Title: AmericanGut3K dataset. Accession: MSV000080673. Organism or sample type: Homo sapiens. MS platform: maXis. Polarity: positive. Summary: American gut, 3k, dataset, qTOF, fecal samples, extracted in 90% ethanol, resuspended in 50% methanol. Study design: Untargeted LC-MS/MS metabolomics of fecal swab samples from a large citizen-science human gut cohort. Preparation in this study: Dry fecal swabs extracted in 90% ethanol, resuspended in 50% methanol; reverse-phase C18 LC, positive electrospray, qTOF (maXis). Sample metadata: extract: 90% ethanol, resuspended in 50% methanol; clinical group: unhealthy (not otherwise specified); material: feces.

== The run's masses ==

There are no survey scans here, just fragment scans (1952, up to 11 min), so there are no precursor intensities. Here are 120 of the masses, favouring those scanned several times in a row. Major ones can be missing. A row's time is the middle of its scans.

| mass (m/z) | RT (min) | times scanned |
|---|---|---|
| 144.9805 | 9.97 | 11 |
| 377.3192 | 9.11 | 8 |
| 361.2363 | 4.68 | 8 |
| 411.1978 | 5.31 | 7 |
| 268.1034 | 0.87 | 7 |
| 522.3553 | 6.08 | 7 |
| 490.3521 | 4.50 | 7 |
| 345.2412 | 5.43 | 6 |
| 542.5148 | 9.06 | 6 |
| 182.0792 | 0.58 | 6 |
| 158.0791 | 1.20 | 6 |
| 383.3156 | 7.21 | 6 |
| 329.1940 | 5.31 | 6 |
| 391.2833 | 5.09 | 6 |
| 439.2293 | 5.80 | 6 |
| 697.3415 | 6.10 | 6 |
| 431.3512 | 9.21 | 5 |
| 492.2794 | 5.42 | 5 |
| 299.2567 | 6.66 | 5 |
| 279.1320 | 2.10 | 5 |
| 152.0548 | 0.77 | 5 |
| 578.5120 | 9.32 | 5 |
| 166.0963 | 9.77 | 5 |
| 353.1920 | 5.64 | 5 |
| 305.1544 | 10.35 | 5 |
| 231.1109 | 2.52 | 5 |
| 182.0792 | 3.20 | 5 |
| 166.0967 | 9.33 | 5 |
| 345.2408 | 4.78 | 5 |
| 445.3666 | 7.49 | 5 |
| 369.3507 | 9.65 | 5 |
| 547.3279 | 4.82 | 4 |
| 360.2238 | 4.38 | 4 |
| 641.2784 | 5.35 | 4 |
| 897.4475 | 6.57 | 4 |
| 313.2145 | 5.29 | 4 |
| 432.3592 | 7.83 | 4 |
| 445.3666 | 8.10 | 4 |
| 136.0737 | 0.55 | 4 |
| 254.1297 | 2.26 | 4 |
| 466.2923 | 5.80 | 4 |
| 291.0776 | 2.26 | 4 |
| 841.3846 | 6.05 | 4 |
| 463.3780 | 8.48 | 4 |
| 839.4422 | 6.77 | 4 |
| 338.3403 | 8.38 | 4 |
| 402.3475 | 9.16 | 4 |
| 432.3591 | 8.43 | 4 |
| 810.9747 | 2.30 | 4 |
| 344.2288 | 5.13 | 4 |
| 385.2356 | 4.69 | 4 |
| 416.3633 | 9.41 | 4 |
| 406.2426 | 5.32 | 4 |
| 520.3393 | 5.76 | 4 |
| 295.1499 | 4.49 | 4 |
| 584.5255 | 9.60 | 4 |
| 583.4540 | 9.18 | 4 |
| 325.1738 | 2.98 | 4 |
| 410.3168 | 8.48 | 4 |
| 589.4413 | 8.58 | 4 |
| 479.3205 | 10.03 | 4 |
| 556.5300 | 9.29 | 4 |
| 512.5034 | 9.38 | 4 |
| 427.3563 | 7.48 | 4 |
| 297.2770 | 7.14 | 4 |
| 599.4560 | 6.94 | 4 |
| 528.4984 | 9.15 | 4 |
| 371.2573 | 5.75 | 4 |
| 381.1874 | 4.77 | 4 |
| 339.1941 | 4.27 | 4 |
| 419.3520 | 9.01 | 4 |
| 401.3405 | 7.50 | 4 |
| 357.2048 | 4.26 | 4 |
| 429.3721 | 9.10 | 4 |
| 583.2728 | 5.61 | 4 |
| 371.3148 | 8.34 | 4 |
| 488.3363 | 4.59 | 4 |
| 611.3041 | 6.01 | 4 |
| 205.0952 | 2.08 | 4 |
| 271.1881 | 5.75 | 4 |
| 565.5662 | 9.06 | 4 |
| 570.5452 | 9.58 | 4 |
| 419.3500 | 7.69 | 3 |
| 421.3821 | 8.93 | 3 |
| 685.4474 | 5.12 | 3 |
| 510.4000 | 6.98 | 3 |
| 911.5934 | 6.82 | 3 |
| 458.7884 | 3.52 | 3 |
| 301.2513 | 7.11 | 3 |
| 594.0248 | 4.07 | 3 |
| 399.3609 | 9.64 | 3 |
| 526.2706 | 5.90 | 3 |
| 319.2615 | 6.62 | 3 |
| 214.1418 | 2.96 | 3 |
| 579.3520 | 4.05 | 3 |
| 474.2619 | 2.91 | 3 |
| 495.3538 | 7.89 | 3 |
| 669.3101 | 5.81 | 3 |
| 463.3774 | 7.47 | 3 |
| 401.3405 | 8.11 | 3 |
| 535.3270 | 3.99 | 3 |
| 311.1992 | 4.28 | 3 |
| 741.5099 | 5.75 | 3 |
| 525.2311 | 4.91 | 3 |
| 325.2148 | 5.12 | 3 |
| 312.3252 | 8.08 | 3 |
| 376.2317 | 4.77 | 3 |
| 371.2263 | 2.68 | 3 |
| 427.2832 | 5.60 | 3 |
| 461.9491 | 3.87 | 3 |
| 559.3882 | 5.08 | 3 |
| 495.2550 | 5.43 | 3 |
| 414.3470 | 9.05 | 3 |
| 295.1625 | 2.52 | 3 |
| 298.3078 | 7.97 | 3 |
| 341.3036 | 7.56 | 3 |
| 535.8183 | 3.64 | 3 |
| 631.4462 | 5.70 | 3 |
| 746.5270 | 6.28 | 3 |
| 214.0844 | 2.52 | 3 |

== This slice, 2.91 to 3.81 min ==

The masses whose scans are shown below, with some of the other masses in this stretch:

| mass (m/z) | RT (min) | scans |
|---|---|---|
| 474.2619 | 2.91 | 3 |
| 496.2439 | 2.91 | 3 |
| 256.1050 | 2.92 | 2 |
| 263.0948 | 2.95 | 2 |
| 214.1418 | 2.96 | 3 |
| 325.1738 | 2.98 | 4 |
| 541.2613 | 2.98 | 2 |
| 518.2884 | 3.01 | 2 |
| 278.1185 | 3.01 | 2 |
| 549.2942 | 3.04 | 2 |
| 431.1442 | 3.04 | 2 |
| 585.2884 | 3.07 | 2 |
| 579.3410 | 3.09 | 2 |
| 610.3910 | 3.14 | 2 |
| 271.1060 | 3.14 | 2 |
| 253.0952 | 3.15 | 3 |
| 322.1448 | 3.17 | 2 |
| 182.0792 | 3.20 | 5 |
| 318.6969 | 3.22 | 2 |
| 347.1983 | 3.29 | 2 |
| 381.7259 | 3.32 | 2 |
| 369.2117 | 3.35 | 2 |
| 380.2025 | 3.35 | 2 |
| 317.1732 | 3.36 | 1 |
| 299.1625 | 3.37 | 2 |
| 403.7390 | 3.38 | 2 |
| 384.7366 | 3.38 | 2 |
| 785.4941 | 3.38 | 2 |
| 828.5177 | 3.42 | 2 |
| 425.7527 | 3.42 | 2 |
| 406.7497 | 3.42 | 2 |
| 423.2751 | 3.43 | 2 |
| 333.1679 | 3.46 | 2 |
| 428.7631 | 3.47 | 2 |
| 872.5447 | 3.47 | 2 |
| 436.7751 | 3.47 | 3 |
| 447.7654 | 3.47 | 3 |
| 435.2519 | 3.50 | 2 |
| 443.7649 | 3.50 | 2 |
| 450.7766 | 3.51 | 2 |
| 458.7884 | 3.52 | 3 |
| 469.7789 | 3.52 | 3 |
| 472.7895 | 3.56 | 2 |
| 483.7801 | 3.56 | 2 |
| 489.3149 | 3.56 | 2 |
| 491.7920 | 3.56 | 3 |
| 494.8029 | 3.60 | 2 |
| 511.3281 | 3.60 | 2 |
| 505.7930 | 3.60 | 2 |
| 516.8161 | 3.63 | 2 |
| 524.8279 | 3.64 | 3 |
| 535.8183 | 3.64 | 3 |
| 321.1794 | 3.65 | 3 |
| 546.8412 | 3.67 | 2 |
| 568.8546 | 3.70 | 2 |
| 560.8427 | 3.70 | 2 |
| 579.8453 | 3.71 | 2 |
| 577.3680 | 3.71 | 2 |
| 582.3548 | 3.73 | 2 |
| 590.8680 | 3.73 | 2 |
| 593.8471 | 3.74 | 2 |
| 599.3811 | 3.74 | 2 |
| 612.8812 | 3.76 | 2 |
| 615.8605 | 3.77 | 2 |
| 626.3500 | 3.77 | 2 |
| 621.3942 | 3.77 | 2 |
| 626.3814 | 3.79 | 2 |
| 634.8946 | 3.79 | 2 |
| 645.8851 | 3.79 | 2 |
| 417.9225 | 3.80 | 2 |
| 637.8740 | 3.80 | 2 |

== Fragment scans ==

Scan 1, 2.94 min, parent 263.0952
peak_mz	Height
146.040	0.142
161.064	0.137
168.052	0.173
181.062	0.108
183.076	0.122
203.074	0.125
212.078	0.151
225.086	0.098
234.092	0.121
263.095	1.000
Precursor loses C2H4O2 to 203.074.

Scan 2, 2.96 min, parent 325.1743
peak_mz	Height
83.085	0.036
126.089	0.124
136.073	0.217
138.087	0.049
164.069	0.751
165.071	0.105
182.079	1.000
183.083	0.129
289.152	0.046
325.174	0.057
Ion formula probably C16H25N2O5+. Another ion of the same compound would help confirm this.
Fragment ions:
126.089 C7H12NO+ loss of C9H13NO4
136.073 C8H10NO+ loss of C8H15NO4
164.069 C9H10NO2+ loss of C7H15NO3
182.079 C9H12NO3+ loss of C7H13NO2
289.152 C16H21N2O3+ loss of 2 H2O
325.174 C16H25N2O5+ precursor

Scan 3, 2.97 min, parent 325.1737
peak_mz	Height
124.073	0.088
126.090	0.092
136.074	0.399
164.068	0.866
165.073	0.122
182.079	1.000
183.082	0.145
Ion formula probably C16H25N2O5+. Another ion of the same compound would help confirm this.
Fragment ions:
124.073 C7H10NO+
126.090 C7H12NO+ loss of C9H13NO4
136.074 C8H10NO+ loss of C8H15NO4
164.068 C9H10NO2+ loss of C7H15NO3
182.079 C9H12NO3+ loss of C7H13NO2

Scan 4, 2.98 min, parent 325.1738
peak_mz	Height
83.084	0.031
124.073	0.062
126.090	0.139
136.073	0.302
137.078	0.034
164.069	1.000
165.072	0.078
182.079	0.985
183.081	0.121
Ion formula probably C16H25N2O5+. Another ion of the same compound would help confirm this.
Fragment ions:
124.073 C7H10NO+
126.090 C7H12NO+ loss of C9H13NO4
136.073 C8H10NO+ loss of C8H15NO4
164.069 C9H10NO2+ loss of C7H15NO3
182.079 C9H12NO3+ loss of C7H13NO2

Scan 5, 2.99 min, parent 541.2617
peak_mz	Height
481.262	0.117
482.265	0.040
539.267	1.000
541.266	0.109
Ion formula probably C22H46KO12+. A better scan would help confirm this. Much of the strong signal is not assigned to this ion.

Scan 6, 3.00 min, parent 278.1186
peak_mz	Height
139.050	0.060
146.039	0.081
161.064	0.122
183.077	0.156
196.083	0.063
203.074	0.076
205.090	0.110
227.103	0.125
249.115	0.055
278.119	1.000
Ion formula probably C18H16NO2+. A better scan would help confirm this.

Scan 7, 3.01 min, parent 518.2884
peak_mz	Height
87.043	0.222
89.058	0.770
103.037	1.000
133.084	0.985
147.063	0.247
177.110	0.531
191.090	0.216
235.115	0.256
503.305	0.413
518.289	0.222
Tentative formulas, best first: C25H44NO10+, score 0.18. By mass alone: 103.037 C4H7O3+, 89.058 C4H9O2+, 87.043 C4H7O2+. Possible markers: 89.058 (polyethylene glycol unit).

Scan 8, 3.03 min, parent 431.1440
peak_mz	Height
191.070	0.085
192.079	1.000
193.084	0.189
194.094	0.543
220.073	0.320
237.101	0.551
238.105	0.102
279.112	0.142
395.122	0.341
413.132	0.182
Tentative formulas, best first: C21H23N2O8+, score 0.32. Precursor loses H2O to 413.132, 2 H2O to 395.122.

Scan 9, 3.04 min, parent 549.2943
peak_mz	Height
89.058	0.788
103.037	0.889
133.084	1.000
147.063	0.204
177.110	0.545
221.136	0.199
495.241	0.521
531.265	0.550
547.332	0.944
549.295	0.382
By mass alone: 103.037 C4H7O3+, 89.058 C4H9O2+. Possible markers: 89.058 (polyethylene glycol unit).

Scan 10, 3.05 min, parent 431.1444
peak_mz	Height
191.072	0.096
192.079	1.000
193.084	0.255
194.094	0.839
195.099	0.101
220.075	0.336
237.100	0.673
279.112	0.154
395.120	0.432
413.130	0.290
Tentative formulas, best first: C21H23N2O8+, score 0.31; C18H27N2O8S+, score 0.09. Precursor loses H2O to 413.130, 2 H2O to 395.120.

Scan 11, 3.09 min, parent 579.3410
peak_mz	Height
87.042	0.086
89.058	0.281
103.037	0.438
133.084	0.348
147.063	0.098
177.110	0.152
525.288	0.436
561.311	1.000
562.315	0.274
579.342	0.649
Tentative formulas, best first: C27H51N2O11+, score 0.09. By mass alone: 103.037 C4H7O3+, 89.058 C4H9O2+, 87.042 C4H7O2+. Possible markers: 89.058 (polyethylene glycol unit).

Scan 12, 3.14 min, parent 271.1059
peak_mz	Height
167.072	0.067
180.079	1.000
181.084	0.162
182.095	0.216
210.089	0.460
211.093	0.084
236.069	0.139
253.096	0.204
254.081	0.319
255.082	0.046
[M+H]+, C15H14N2O3, NC(=O)N1c2ccccc2C(O)C(O)c2ccccc21, 10,11-Dihydro-10,11-dihydroxycarbamazepine [level 2].
Fragment ions:
180.079 C13H10N+ loss of C2H5NO3
182.095 C13H12N+ loss of C2H3NO3
210.089 C14H12NO+ loss of CH3NO2
236.069 C15H10NO2+ loss of H2O + NH3
253.096 C15H13N2O2+ loss of H2O
254.081 C15H12NO3+ loss of NH3

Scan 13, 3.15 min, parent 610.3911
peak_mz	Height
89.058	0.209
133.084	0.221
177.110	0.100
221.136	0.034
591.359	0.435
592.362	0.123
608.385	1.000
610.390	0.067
Tentatively HO-PEG13-OH, OCCOCCOCCOCCOCCOCCOCCOCCOCCOCCOCCOCCOCCO (C26H54O14, [M+NH4]+). The selected precursor is its M+2 isotope peak.

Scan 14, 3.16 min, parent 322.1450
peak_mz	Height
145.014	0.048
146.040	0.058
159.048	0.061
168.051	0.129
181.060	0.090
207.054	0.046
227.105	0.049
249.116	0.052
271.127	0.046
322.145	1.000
No annotation.

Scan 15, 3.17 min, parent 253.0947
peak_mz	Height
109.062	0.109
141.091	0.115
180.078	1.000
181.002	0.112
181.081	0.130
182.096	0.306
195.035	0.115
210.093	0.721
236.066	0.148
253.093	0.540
Appears at about the same time as scan 12, and the two masses fit one molecule, C15H14N2O3, as [M+H]+ there and [M+H-H2O]+ here. Going by this scan only: Tentatively Oxcarbazepine, NC(=O)N1c2ccccc2CC(=O)c2ccccc21 (C15H12N2O2, [M+H]+).
Fragment ions:
109.062 C7H9O+ loss of C8H4N2O
180.078 C13H10N+ loss of C2H3NO2
182.096 C13H12N+ loss of C2HNO2
236.066 C15H10NO2+ loss of NH3
253.093 C15H13N2O2+ precursor
Possible structures for C15H12N2O2 [M+H]+ (probability):
Oxcarbazepine, NC(=O)N1c2ccccc2CC(=O)c2ccccc21, p=56%
Carbamazepine-10,11-epoxide, NC(=O)N1c2ccccc2C2OC2c2ccccc21, p=19%
2-Hydroxycarbamazepine, NC(=O)N1c2ccccc2C=Cc2cc(O)ccc21, p=4%
none of these, p=21%

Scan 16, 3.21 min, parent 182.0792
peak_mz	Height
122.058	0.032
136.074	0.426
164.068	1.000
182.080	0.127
Ion C9H12NO3+, likely [M+H]+ of C9H11NO3; structure open.
Fragment ions:
136.074 C8H10NO+ loss of CH2O2
164.068 C9H10NO2+ loss of H2O
182.080 C9H12NO3+ precursor

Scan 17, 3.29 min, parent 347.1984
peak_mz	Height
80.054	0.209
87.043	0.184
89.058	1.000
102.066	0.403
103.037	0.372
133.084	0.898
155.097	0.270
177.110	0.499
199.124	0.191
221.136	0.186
Likely magnesium adduct ion: MgC18H31N2OS+.

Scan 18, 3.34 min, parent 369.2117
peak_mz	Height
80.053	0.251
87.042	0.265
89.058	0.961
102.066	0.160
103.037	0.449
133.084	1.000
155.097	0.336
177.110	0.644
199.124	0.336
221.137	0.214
Likely magnesium adduct ion: MgC15H36NO5Cl+.

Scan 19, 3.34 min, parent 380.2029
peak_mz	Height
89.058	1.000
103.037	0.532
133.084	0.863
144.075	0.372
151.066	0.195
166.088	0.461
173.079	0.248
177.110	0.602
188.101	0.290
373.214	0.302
Likely magnesium adduct ion: MgC17H30N3O5+.

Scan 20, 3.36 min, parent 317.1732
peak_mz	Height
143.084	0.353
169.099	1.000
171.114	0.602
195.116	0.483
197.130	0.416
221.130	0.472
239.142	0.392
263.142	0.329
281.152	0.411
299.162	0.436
Composition C19H25O4+; not identified further.
Fragment ions:
143.084 C11H11+ loss of C8H14O4
169.099 C13H13+ loss of C6H12O4
171.114 C13H15+ loss of C6H10O4
195.116 C15H15+ loss of C4H10O4
197.130 C15H17+ loss of C4H8O4
221.130 C17H17+
239.142 C17H19O+ loss of C2H6O3
263.142 C19H19O+ loss of 3 H2O
281.152 C19H21O2+ loss of 2 H2O
299.162 C19H23O3+ loss of H2O

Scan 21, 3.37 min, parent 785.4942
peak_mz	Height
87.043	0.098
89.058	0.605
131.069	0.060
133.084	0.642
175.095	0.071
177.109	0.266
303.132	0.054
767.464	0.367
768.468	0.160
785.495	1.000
By mass alone: 89.058 C4H9O2+, 87.043 C4H7O2+. Possible markers: 89.058 (polyethylene glycol unit).

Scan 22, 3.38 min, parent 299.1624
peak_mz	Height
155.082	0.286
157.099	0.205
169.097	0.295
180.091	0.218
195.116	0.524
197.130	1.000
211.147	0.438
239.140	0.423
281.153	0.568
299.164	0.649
Composition C19H23O3+; not identified further.
Fragment ions:
157.099 C12H13+ loss of C7H10O3
195.116 C15H15+ loss of C4H8O3
197.130 C15H17+ loss of C4H6O3
211.147 C16H19+ loss of C3H4O3
239.140 C17H19O+ loss of C2H4O2
281.153 C19H21O2+ loss of H2O
299.164 C19H23O3+ precursor

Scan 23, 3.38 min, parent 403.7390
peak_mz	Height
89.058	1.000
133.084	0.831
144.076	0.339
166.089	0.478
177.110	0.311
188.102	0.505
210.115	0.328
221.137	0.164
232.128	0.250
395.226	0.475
By mass alone: 89.058 C4H9O2+. Possible markers: 89.058 (polyethylene glycol unit).

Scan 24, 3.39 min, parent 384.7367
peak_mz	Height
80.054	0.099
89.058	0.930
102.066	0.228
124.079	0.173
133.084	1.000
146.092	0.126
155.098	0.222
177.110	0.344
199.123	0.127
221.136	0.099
By mass alone: 89.058 C4H9O2+. Possible markers: 89.058 (polyethylene glycol unit).

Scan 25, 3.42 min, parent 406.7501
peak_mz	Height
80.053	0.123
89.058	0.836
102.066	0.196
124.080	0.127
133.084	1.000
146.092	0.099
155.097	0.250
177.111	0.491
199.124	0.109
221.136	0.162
By mass alone: 89.058 C4H9O2+. Possible markers: 89.058 (polyethylene glycol unit).

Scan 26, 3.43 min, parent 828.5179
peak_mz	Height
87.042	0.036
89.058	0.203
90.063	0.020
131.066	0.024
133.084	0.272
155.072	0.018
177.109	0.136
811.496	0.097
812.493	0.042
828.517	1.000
Tentatively OCCOCCOCCOCCOCCOCCOCCOCCOCCOCCOCCOCCOCCOCCOCCOCCOCCOCCO (C36H74O19, [M+NH4]+).
Fragment ions:
87.042 C4H7O2+
89.058 C4H9O2+
133.084 C6H13O3+
177.109 C8H17O4+
828.517 C36H78NO19+ precursor
Possible structures for C36H74O19 [M+NH4]+ (probability):
OCCOCCOCCOCCOCCOCCOCCOCCOCCOCCOCCOCCOCCOCCOCCOCCOCCOCCO, p=63%
none of these, p=37%

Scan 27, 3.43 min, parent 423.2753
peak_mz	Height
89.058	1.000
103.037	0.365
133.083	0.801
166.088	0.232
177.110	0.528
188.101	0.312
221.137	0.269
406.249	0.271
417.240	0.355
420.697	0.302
Precursor loses NH3 to 406.249. By mass alone: 103.037 C4H7O3+, 89.058 C4H9O2+. Possible markers: 89.058 (polyethylene glycol unit).

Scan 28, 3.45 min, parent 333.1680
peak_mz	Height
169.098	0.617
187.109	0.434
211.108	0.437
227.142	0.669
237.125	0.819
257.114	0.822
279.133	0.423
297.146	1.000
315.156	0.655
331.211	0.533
Ion C19H25O5+, likely [M+H]+ of C19H24O5; structure open.
Fragment ions:
169.098 C13H13+ loss of C6H12O5
187.109 C13H15O+ loss of C6H10O4
211.108 C15H15O+ loss of C4H10O4
227.142 C16H19O+ loss of C3H6O4
237.125 C17H17O+
257.114 C16H17O3+ loss of C3H8O2
279.133 C19H19O2+ loss of 3 H2O
297.146 C19H21O3+ loss of 2 H2O
315.156 C19H23O4+ loss of H2O

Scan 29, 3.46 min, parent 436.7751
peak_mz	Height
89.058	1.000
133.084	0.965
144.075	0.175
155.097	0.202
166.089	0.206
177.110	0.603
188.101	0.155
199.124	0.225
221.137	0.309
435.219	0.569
By mass alone: 89.058 C4H9O2+. Possible markers: 89.058 (polyethylene glycol unit).

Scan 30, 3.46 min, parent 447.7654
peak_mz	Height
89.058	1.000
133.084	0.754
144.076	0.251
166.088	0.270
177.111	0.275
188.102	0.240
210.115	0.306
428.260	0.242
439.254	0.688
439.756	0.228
By mass alone: 89.058 C4H9O2+. Possible markers: 89.058 (polyethylene glycol unit).

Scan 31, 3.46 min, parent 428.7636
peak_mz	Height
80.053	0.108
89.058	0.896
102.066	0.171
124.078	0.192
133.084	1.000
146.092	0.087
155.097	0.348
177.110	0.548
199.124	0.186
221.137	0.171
By mass alone: 89.058 C4H9O2+. Possible markers: 89.058 (polyethylene glycol unit).

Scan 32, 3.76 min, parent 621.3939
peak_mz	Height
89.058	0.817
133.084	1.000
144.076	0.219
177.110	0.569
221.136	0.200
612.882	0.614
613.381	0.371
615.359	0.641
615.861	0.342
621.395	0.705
Ion formula probably C30H57N2O11+. Another ion of the same compound would help confirm this.
Fragment ions:
89.058 C4H9O2+
133.084 C6H13O3+
177.110 C8H17O4+
221.136 C10H21O5+
621.395 C30H57N2O11+ precursor

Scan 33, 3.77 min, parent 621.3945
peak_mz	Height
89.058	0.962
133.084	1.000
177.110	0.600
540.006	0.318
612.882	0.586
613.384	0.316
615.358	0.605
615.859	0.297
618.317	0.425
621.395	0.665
Ion formula probably C30H57N2O11+. Another ion of the same compound would help confirm this.

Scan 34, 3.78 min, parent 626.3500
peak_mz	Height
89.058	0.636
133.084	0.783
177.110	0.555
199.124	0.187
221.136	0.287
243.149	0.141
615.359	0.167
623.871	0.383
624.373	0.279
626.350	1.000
Ion formula probably C30H53NNaO11+. Another ion of the same compound would help confirm this.
Fragment ions:
89.058 C4H9O2+
133.084 C6H13O3+
177.110 C8H17O4+
221.136 C10H21O5+
626.350 C30H53NNaO11+ precursor

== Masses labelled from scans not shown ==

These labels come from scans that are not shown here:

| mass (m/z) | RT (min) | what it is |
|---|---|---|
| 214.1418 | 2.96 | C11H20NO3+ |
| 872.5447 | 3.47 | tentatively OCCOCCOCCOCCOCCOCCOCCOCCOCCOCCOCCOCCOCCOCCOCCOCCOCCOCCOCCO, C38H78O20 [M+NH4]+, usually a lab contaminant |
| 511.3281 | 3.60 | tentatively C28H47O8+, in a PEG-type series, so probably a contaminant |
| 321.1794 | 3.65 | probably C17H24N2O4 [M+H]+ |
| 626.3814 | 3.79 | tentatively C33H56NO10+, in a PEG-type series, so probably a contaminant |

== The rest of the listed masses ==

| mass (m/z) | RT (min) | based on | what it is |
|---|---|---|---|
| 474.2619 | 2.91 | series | likely a PEG-type polymer or detergent, in a series 44.026 Da apart in neutral mass |
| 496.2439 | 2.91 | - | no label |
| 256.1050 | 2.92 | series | likely a PEG-type polymer or detergent, in a series 44.026 Da apart in neutral mass |
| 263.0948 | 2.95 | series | likely a PEG-type polymer or detergent, in a series 44.026 Da apart in neutral mass |
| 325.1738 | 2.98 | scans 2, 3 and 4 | tentatively C16H25N2O5+ |
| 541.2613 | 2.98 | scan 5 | tentatively C22H46KO12+ (the spectrum may be mixed), in a PEG-type series, so probably a contaminant |
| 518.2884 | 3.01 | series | likely a PEG-type polymer or detergent, in a series 44.026 Da apart in neutral mass |
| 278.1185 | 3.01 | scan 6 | tentatively C18H16NO2+, in a PEG-type series, so probably a contaminant |
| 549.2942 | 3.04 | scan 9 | no label |
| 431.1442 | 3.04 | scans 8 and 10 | no label |
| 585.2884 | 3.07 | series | likely a PEG-type polymer or detergent, in a series 44.026 Da apart in neutral mass |
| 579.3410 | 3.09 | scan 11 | no label |
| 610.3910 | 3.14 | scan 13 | perhaps an isotope peak of C26H58NO14+, in a PEG-type series, so probably a contaminant |
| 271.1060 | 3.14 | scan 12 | putatively 10,11-Dihydro-10,11-dihydroxycarbamazepine, C15H14N2O3 [M+H]+ |
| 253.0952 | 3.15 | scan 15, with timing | tentatively Oxcarbazepine, C15H12N2O2 [M+H]+, though it may just be [M+H-H2O]+ of the molecule that gives 271.1060 (putatively 10,11-Dihydro-10,11-dihydroxycarbamazepine) |
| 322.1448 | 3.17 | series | likely a PEG-type polymer or detergent, in a series 44.026 Da apart in neutral mass |
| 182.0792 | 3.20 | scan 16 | probably C9H11NO3 [M+H]+ |
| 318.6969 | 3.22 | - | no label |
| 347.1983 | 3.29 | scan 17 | probably a magnesium adduct ion, in a PEG-type series, so probably a contaminant |
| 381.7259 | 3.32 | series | likely a PEG-type polymer or detergent, in a series 44.026 Da apart in neutral mass |
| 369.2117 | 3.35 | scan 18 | probably a magnesium adduct ion, in a PEG-type series, so probably a contaminant |
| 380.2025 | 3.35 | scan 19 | probably a magnesium adduct ion |
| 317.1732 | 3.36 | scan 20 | C19H25O4+ |
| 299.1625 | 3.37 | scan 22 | C19H23O3+ |
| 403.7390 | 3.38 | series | likely a PEG-type polymer or detergent, in a series 44.026 Da apart in neutral mass |
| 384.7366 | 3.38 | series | likely a PEG-type polymer or detergent, in a series 44.026 Da apart in neutral mass |
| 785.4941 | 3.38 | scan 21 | no label |
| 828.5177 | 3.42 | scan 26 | tentatively OCCOCCOCCOCCOCCOCCOCCOCCOCCOCCOCCOCCOCCOCCOCCOCCOCCOCCO, C36H74O19 [M+NH4]+, usually a lab contaminant |
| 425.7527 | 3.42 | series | likely a PEG-type polymer or detergent, in a series 44.026 Da apart in neutral mass |
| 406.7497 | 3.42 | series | likely a PEG-type polymer or detergent, in a series 44.026 Da apart in neutral mass |
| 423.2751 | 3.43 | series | likely a PEG-type polymer or detergent, in a series 44.026 Da apart in neutral mass |
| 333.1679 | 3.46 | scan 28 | probably C19H24O5 [M+H]+ |
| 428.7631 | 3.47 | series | likely a PEG-type polymer or detergent, in a series 44.026 Da apart in neutral mass |
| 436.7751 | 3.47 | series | likely a PEG-type polymer or detergent, in a series 44.026 Da apart in neutral mass |
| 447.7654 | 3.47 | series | likely a PEG-type polymer or detergent, in a series 44.026 Da apart in neutral mass |
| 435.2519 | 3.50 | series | likely a PEG-type polymer or detergent, in a series 44.026 Da apart in neutral mass |
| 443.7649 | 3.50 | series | likely a PEG-type polymer or detergent, in a series 44.026 Da apart in neutral mass |
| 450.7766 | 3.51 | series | likely a PEG-type polymer or detergent, in a series 44.026 Da apart in neutral mass |
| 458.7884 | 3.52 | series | likely a PEG-type polymer or detergent, in a series 44.026 Da apart in neutral mass |
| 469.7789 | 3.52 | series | likely a PEG-type polymer or detergent, in a series 44.026 Da apart in neutral mass |
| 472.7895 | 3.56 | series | likely a PEG-type polymer or detergent, in a series 44.026 Da apart in neutral mass |
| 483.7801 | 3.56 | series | likely a PEG-type polymer or detergent, in a series 44.026 Da apart in neutral mass |
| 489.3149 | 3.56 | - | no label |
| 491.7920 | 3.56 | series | likely a PEG-type polymer or detergent, in a series 44.026 Da apart in neutral mass |
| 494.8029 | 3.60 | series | likely a PEG-type polymer or detergent, in a series 44.026 Da apart in neutral mass |
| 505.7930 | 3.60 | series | likely a PEG-type polymer or detergent, in a series 44.026 Da apart in neutral mass |
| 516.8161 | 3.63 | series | likely a PEG-type polymer or detergent, in a series 44.026 Da apart in neutral mass |
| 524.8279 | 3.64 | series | likely a PEG-type polymer or detergent, in a series 44.026 Da apart in neutral mass |
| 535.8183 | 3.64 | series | likely a PEG-type polymer or detergent, in a series 44.026 Da apart in neutral mass |
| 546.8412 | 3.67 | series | likely a PEG-type polymer or detergent, in a series 44.026 Da apart in neutral mass |
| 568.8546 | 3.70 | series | likely a PEG-type polymer or detergent, in a series 44.026 Da apart in neutral mass |
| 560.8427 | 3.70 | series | likely a PEG-type polymer or detergent, in a series 44.026 Da apart in neutral mass |
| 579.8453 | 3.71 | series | likely a PEG-type polymer or detergent, in a series 44.026 Da apart in neutral mass |
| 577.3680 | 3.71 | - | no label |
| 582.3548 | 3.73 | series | likely a PEG-type polymer or detergent, in a series 44.026 Da apart in neutral mass |
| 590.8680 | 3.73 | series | likely a PEG-type polymer or detergent, in a series 44.026 Da apart in neutral mass |
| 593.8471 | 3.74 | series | likely a PEG-type polymer or detergent, in a series 44.026 Da apart in neutral mass |
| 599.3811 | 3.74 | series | likely a PEG-type polymer or detergent, in a series 44.026 Da apart in neutral mass |
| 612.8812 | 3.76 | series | likely a PEG-type polymer or detergent, in a series 44.026 Da apart in neutral mass |
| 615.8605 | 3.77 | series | likely a PEG-type polymer or detergent, in a series 44.026 Da apart in neutral mass |
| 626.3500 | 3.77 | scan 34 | tentatively C30H53NNaO11+ |
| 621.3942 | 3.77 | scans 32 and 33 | tentatively C30H57N2O11+ |
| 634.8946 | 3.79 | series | likely a PEG-type polymer or detergent, in a series 44.026 Da apart in neutral mass |
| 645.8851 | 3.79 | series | likely a PEG-type polymer or detergent, in a series 44.026 Da apart in neutral mass |
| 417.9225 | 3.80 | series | likely a PEG-type polymer or detergent, in a series 44.026 Da apart in neutral mass |
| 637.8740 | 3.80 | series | likely a PEG-type polymer or detergent, in a series 44.026 Da apart in neutral mass |